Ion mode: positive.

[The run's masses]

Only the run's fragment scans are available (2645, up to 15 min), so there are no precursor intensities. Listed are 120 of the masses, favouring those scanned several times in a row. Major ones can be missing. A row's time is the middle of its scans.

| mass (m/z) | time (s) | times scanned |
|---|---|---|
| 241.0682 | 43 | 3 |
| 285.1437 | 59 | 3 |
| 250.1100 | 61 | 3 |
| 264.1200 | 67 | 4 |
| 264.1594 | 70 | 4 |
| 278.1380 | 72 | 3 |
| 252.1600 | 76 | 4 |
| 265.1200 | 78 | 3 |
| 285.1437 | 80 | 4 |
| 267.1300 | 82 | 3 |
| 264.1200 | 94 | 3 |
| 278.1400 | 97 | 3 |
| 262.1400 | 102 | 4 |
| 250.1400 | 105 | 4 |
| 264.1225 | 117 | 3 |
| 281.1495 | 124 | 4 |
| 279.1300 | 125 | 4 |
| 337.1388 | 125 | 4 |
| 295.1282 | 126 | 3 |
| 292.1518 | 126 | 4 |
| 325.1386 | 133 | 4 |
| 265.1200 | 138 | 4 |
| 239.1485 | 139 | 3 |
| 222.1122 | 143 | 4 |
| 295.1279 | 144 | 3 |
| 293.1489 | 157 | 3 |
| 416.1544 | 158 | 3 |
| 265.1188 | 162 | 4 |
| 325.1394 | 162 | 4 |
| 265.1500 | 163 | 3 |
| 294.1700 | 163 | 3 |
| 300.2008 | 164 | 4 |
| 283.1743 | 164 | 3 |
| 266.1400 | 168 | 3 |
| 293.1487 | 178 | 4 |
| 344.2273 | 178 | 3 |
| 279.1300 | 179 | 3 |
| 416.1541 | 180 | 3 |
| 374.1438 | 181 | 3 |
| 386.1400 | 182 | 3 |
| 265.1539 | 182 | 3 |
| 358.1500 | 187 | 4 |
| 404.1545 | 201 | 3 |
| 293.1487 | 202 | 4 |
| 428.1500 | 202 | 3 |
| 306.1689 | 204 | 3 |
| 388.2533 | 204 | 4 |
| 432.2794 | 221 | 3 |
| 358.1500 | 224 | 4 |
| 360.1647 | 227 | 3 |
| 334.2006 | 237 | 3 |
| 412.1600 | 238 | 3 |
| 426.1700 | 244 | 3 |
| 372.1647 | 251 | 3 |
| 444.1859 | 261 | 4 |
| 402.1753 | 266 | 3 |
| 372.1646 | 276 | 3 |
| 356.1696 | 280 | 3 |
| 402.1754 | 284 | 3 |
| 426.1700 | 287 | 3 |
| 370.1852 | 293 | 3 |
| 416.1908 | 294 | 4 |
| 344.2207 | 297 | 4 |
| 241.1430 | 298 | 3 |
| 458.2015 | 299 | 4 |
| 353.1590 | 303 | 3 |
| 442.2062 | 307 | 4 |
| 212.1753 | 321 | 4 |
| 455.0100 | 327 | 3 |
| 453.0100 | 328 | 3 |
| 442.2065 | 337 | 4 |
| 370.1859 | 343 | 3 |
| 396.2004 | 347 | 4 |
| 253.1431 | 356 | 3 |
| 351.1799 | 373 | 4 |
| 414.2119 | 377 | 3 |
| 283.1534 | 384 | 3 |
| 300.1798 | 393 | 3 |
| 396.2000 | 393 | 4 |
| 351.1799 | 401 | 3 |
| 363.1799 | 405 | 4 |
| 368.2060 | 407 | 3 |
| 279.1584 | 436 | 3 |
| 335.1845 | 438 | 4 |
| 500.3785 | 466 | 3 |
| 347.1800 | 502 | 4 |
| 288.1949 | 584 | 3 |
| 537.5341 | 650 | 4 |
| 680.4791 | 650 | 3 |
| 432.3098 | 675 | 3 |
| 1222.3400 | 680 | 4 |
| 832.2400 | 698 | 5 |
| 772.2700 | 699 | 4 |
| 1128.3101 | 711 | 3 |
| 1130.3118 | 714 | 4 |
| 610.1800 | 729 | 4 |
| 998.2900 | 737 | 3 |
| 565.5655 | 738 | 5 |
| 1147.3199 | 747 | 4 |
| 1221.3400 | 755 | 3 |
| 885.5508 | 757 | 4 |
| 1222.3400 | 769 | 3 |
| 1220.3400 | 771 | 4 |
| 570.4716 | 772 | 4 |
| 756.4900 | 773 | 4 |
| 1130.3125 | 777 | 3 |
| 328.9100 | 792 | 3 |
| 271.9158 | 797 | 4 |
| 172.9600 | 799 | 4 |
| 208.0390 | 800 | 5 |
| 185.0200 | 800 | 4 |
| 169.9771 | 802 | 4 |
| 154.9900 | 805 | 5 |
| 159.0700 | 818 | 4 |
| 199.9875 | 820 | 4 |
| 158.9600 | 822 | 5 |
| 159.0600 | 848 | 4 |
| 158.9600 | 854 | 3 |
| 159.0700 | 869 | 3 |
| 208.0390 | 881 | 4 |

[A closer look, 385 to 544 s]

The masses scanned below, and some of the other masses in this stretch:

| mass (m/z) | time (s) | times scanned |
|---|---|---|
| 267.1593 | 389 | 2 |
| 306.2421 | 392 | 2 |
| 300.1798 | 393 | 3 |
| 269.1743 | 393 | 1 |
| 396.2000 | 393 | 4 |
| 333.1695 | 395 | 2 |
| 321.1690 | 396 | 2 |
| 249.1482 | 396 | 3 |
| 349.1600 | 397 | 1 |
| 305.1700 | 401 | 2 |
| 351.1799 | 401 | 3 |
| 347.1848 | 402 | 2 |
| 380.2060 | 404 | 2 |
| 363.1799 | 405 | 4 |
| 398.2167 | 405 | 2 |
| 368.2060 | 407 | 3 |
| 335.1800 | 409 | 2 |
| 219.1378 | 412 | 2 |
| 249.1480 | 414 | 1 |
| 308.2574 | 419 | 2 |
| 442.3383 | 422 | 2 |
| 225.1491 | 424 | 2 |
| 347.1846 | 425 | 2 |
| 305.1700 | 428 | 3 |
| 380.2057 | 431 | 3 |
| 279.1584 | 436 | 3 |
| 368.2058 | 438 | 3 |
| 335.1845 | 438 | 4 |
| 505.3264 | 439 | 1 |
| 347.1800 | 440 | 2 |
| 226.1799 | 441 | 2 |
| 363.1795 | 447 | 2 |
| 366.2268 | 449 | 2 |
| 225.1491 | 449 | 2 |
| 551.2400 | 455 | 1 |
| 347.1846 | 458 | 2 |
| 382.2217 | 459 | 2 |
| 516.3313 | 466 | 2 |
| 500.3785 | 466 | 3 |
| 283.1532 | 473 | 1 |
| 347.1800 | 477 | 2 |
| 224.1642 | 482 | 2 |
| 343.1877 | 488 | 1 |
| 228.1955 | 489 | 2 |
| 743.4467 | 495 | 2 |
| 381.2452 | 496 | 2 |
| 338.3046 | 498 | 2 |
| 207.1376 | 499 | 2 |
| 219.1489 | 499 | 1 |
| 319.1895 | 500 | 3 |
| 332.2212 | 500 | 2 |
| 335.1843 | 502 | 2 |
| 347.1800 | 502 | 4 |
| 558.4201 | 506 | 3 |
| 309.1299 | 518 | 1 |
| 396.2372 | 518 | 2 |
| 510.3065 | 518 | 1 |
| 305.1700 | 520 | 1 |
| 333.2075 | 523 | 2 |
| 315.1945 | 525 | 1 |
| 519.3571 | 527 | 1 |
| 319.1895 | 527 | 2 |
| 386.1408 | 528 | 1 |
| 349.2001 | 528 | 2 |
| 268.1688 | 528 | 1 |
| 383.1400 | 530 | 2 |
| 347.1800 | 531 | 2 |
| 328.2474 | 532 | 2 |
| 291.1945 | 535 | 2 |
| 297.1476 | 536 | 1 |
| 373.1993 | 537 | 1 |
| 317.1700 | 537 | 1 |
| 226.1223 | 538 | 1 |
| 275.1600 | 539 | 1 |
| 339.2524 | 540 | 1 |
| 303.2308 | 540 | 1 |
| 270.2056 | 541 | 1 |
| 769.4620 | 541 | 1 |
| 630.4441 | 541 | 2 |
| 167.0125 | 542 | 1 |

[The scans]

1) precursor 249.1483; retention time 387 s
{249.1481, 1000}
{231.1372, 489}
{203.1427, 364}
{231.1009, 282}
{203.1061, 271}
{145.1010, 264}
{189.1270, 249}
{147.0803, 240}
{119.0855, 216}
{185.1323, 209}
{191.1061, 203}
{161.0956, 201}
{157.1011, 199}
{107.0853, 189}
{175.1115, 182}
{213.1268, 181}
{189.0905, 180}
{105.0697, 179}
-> Likely formula C15H20O3 ([M+H]+, ion C15H21O3+).

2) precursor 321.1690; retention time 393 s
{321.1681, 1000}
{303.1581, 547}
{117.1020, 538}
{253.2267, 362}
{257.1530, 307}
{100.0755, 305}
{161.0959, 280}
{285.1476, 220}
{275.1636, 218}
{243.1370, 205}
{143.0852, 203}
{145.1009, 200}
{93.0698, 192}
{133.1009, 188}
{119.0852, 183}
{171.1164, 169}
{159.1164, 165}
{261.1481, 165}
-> Likely formula C18H24O5 ([M+H]+, ion C18H25O5+).

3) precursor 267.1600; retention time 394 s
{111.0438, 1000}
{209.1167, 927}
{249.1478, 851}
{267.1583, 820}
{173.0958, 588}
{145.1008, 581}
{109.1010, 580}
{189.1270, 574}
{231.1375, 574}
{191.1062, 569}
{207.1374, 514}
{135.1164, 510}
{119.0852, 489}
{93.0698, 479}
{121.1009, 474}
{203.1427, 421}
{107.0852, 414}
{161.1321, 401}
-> Fragments: 249.1478 C15H21O3+, 209.1167 C12H17O3+, 173.0958 C12H13O+, 111.0438 C6H7O2+. Likely formula C15H22O4 ([M+H]+, ion C15H23O4+).

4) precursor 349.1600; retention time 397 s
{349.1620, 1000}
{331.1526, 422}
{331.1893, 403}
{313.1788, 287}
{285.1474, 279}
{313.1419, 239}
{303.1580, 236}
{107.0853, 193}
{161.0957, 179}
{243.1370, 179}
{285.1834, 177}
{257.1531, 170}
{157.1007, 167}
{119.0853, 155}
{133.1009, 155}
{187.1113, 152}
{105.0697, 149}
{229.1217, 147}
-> Probably not a sample metabolite as such: calcium adduct ion, CaC14H31NO4S+.

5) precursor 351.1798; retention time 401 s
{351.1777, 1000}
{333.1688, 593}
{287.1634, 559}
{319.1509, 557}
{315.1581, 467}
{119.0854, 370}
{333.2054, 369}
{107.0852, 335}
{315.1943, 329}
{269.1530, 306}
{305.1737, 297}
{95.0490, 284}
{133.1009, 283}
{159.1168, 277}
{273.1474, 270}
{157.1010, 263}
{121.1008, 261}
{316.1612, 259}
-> Likely formula C19H26O6 ([M+H]+, ion C19H27O6+).

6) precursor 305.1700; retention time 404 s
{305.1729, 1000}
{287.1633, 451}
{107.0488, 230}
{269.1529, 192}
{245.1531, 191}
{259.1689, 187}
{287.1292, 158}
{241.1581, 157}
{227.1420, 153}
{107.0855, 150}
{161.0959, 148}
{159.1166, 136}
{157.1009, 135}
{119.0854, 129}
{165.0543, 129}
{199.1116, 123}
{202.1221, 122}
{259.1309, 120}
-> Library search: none. Formula: undetermined. Small ions: 119.0854 C9H11+, 107.0855 C8H11+, 107.0488 C7H7O+.

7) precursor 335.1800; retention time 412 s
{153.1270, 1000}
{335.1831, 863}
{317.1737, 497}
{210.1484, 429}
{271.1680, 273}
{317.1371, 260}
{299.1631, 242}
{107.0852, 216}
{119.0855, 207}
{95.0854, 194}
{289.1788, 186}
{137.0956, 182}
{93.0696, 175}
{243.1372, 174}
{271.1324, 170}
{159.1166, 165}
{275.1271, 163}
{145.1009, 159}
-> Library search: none. Formula: undetermined. Small ions: 153.1270 C10H17O+, 137.0956 C9H13O+, 119.0855 C9H11+, 107.0852 C8H11+, 95.0854 C7H11+.

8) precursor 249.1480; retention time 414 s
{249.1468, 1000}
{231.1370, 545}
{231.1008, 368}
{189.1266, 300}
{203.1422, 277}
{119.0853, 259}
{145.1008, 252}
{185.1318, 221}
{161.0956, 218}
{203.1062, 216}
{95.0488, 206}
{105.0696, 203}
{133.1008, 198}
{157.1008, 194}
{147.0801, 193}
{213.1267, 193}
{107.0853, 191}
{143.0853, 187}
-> Likely formula C15H20O3 ([M+H]+, ion C15H21O3+).

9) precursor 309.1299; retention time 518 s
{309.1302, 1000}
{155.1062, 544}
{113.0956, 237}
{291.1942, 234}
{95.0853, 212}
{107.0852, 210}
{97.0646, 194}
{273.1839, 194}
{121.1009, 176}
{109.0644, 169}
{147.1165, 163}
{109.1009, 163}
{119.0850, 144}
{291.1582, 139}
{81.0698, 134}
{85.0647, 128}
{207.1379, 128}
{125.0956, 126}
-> Best ion formula, uncertain: C14H22NaO6+. Another ion of the same compound would help confirm this.

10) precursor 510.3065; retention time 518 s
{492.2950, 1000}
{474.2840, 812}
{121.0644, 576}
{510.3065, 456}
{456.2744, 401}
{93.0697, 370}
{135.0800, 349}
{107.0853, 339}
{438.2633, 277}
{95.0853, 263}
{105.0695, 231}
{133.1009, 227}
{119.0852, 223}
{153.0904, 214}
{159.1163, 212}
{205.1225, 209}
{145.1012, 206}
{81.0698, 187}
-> Likely formula C27H43NO8 ([M+H]+, ion C27H44NO8+).

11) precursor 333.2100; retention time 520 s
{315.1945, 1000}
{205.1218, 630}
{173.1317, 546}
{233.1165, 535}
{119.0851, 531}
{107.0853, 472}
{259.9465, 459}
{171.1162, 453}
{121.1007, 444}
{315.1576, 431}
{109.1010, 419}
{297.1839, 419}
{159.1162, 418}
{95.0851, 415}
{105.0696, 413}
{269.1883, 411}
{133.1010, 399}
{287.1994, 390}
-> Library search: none. Formula: undetermined. Small ions: 173.1317 C13H17+, 171.1162 C13H15+, 119.0851 C9H11+, 109.1010 C8H13+, 107.0853 C8H11+.

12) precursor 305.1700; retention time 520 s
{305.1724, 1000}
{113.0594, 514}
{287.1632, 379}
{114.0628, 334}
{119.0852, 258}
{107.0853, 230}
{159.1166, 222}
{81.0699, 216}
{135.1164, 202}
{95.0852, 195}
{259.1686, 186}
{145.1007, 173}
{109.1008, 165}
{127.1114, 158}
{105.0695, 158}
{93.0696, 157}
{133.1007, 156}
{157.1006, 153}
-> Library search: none. Formula: undetermined. Small ions: 135.1164 C10H15+, 119.0852 C9H11+, 113.0594 C6H9O2+, 107.0853 C8H11+, 81.0699 C6H9+.

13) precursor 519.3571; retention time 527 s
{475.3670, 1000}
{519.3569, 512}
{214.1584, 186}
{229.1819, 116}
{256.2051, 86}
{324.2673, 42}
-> Assigned ions: 475.3670 C32H47N2O+, 324.2673 C23H34N+, 256.2051 C18H26N+, 214.1584 C15H20N+. Likely formula C33H46N2O3 ([M+H]+, ion C33H47N2O3+).

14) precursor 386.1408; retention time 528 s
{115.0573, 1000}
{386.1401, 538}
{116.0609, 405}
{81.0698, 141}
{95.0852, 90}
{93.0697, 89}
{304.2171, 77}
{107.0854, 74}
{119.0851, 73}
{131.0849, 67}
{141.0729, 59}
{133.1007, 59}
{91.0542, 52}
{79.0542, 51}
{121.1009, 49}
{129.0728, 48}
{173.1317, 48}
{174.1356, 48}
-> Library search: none. Formula: undetermined. Small ions: 119.0851 C9H11+, 107.0854 C8H11+, 95.0852 C7H11+, 93.0697 C7H9+, 81.0698 C6H9+.

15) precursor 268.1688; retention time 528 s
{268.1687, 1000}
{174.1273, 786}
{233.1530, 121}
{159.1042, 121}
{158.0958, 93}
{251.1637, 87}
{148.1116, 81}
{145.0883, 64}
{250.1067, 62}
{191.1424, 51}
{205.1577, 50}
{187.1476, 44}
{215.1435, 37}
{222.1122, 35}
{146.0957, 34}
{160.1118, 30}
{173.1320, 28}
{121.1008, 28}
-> Best ion formula, uncertain: C18H22NO+.

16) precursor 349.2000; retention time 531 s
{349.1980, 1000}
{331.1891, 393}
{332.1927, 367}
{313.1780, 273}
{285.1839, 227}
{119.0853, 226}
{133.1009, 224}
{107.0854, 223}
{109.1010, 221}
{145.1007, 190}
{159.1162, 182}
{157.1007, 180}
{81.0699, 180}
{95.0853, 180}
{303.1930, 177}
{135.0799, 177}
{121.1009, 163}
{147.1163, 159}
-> Fragment formulas: 331.1891 C20H27O4+, 313.1780 C20H25O3+, 285.1839 C19H25O2+, 119.0853 C9H11+. Likely formula C20H28O5 ([M+H]+, ion C20H29O5+).

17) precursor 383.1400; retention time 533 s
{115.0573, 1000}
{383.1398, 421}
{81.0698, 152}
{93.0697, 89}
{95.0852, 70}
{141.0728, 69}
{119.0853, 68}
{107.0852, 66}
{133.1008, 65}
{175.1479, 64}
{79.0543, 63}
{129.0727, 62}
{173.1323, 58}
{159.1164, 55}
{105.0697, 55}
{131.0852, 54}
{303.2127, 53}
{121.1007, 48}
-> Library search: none. Formula: undetermined. Small ions: 119.0853 C9H11+, 107.0852 C8H11+, 95.0852 C7H11+, 93.0697 C7H9+, 81.0698 C6H9+.

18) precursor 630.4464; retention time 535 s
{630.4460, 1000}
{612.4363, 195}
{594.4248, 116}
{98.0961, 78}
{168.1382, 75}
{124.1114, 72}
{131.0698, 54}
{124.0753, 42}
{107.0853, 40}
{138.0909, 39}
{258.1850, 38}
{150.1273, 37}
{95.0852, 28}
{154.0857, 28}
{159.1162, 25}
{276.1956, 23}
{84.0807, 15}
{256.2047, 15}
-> Peaks explained: 612.4363 C36H58N3O5+, 594.4248 C36H56N3O4+. Likely formula C36H59N3O6 ([M+H]+, ion C36H60N3O6+).

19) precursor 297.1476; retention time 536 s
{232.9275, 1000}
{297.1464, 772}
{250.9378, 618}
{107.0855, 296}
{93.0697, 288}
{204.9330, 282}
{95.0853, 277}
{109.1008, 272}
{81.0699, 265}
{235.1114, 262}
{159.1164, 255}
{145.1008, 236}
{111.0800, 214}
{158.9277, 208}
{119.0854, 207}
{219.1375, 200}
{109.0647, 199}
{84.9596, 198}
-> Best ion formula, uncertain: C19H21O3+. May be an in-source fragment.

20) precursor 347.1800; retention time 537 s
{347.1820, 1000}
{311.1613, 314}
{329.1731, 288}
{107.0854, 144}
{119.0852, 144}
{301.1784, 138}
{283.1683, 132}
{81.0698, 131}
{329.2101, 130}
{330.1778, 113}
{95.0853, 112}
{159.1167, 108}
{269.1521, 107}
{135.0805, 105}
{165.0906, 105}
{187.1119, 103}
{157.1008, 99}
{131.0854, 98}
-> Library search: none. Formula: undetermined. Small ions: 159.1167 C12H15+, 119.0852 C9H11+, 107.0854 C8H11+, 95.0853 C7H11+, 81.0698 C6H9+.

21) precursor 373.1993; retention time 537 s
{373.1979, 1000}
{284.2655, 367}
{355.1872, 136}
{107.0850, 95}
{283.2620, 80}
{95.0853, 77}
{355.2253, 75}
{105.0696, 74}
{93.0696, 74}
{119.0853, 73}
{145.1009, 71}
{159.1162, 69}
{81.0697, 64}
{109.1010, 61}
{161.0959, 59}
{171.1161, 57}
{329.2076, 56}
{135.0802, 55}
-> The ion is C22H29O5+. A better scan would help confirm this.

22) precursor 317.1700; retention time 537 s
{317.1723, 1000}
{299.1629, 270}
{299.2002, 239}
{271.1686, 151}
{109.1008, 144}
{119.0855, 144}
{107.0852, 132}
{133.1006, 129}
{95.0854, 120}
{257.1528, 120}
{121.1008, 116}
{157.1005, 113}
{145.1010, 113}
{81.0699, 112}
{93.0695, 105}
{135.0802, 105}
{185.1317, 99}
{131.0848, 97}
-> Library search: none. Formula: undetermined. Small ions: 119.0855 C9H11+, 109.1008 C8H13+, 107.0852 C8H11+, 95.0854 C7H11+, 81.0699 C6H9+.

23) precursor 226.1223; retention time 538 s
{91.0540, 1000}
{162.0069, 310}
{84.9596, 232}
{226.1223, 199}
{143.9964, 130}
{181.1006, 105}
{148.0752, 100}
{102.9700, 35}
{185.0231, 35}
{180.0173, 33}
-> Likely formula C15H15NO ([M+H]+, ion C15H16NO+).
Structure candidates for C15H15NO [M+H]+, most likely first:
  N-Benzyl-2-phenylacetamide, O=C(Cc1ccccc1)NCc1ccccc1 35%
  N,N-dibenzylformamide, O=CN(Cc1ccccc1)Cc1ccccc1 4%
  other 61%

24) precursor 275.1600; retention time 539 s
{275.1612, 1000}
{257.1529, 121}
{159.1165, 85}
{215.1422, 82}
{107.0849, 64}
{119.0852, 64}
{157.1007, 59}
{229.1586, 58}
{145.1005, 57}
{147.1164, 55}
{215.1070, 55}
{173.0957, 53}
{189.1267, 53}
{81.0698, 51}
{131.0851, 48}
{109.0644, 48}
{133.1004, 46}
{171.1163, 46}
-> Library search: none. Formula: undetermined. Small ions: 147.1164 C11H15+, 119.0852 C9H11+, 109.0644 C7H9O+, 107.0849 C8H11+, 81.0698 C6H9+.

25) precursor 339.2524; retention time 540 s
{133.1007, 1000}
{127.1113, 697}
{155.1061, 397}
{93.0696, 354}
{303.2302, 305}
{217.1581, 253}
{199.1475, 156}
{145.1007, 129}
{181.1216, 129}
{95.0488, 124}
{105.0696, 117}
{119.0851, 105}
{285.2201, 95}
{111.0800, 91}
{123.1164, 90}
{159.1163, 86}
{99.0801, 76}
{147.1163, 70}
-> Likely formula C20H34O4 ([M+H]+, ion C20H35O4+).

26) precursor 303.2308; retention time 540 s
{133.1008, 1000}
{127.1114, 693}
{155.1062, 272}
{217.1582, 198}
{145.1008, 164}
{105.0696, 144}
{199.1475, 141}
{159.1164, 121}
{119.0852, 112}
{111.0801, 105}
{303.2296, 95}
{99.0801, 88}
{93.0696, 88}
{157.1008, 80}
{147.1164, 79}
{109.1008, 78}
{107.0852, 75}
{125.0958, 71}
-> Elutes with scan 25, and together they fit one molecule, C20H34O4, as [M+H]+ there and [M+H-2H2O]+ here. So this ion is probably C20H31O2+.

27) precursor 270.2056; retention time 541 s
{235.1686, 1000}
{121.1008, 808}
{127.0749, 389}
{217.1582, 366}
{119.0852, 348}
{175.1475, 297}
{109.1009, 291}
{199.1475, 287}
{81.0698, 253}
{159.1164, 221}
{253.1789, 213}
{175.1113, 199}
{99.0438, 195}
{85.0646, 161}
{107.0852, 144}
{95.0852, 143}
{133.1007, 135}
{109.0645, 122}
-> Assigned product ions: 235.1686 C15H23O2+, 217.1582 C15H21O+, 175.1475 C13H19+, 127.0749 C7H11O2+, 119.0852 C9H11+, 109.1009 C8H13+. Likely formula C15H24O3 ([M+NH4]+, ion C15H28NO3+).

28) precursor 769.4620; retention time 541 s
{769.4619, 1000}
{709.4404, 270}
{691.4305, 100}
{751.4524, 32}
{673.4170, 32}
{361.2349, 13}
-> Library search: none. Formula: undetermined. Losses from the precursor: H2O to 751.4524, C2H4O2 to 709.4404.

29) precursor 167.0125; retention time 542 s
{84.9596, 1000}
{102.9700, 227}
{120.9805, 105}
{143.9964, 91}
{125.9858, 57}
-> Reads as inorganic or metal-containing ion.

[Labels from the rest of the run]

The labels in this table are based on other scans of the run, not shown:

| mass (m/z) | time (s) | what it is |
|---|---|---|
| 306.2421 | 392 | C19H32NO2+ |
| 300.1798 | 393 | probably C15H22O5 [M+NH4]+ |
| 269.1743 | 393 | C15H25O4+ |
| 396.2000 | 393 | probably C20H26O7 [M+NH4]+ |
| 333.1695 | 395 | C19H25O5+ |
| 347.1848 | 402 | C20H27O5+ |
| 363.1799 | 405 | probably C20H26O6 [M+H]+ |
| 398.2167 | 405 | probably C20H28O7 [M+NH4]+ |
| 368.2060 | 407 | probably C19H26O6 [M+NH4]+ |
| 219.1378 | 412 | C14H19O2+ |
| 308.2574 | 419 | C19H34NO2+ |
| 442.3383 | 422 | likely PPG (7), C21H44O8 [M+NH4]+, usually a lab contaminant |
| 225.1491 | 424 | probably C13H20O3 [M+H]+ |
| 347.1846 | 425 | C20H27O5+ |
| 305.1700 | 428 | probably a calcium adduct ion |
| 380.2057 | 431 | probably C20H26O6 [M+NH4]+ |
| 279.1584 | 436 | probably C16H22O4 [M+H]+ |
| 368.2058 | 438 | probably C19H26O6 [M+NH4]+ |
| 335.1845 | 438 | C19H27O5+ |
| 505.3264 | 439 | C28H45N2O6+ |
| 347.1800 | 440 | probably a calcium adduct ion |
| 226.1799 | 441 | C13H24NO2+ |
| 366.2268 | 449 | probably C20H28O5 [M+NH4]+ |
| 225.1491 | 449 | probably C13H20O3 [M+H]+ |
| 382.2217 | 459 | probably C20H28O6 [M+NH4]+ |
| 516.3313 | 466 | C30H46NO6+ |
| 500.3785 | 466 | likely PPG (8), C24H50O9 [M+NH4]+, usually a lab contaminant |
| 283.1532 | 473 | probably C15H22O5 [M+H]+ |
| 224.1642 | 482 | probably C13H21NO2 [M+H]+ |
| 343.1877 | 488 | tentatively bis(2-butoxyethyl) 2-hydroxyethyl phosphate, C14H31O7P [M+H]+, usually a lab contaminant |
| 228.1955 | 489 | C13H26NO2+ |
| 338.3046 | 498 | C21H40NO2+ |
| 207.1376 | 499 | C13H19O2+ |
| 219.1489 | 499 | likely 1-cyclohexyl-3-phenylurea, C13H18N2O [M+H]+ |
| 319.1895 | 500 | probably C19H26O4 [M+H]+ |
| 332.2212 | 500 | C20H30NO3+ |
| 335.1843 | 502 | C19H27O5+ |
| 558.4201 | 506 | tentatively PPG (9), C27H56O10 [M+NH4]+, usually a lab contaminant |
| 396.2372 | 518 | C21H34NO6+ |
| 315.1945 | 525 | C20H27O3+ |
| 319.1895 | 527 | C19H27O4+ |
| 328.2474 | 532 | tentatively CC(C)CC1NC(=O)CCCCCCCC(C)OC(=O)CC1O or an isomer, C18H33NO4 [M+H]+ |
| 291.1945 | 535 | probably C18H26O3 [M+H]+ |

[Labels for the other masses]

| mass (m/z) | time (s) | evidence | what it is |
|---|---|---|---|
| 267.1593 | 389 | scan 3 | probably C15H22O4 [M+H]+ |
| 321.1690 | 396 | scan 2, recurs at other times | probably C18H24O5 [M+H]+ (perhaps background, or a peak's tail) |
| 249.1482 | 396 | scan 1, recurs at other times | probably C15H20O3 [M+H]+ (perhaps background, or a peak's tail) |
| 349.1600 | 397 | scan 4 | probably a calcium adduct ion |
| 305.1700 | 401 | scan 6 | unknown |
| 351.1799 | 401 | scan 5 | probably C19H26O6 [M+H]+ |
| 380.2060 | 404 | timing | probably [M+NH4]+ of the molecule that gives 363.1799 (C20H26O6) |
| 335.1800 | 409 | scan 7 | unknown |
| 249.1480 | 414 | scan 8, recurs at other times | probably C15H20O3 [M+H]+ (perhaps background, or a peak's tail) |
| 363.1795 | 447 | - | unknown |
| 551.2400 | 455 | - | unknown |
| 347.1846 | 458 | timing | probably [M+H-H2O]+ of the molecule that gives 382.2217 (C20H28O6) |
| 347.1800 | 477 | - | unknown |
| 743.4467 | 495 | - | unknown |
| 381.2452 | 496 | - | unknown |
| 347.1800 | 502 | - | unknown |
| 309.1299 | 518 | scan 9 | tentatively C14H22NaO6+ |
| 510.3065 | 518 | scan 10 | probably C27H43NO8 [M+H]+ |
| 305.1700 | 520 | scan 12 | unknown |
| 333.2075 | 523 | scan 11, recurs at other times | unknown (perhaps background, or a peak's tail) |
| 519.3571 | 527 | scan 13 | probably C33H46N2O3 [M+H]+ |
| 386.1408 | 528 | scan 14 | unknown |
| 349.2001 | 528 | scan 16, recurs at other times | probably C20H28O5 [M+H]+ (perhaps background, or a peak's tail) |
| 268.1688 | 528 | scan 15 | tentatively C18H22NO+ |
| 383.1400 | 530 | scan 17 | unknown |
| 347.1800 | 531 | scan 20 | unknown |
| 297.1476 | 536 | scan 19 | tentatively C19H21O3+ |
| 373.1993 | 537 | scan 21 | probably C22H29O5+ |
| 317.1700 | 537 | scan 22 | unknown |
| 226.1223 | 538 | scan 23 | probably C15H15NO [M+H]+ |
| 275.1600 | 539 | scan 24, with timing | probably [M+Na]+ of the molecule that gives 270.2056 (C15H24O3) |
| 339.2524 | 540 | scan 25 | probably C20H34O4 [M+H]+ |
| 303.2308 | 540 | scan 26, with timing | probably [M+H-2H2O]+ of the molecule that gives 339.2524 (C20H34O4) |
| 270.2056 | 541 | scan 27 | probably C15H24O3 [M+NH4]+ |
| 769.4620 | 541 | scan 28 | unknown |
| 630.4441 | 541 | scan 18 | probably C36H59N3O6 [M+H]+ |
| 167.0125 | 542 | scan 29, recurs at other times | probably an inorganic or metal-containing ion (perhaps background, or a peak's tail) |

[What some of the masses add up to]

- At 405 s, 2 masses probably come from one molecule, C20H26O6: 363.1799 [M+H]+ and 380.2060 [M+NH4]+.
- At 459 s, 2 masses probably come from one molecule, C20H28O6: 382.2217 [M+NH4]+ and 347.1846 [M+H-H2O]+.
- At 540 s, 2 masses probably come from one molecule, C20H34O4: 339.2524 [M+H]+ and 303.2308 [M+H-2H2O]+.
- At 541 s, 2 masses probably come from one molecule, C15H24O3: 270.2056 [M+NH4]+ and 275.1600 [M+Na]+.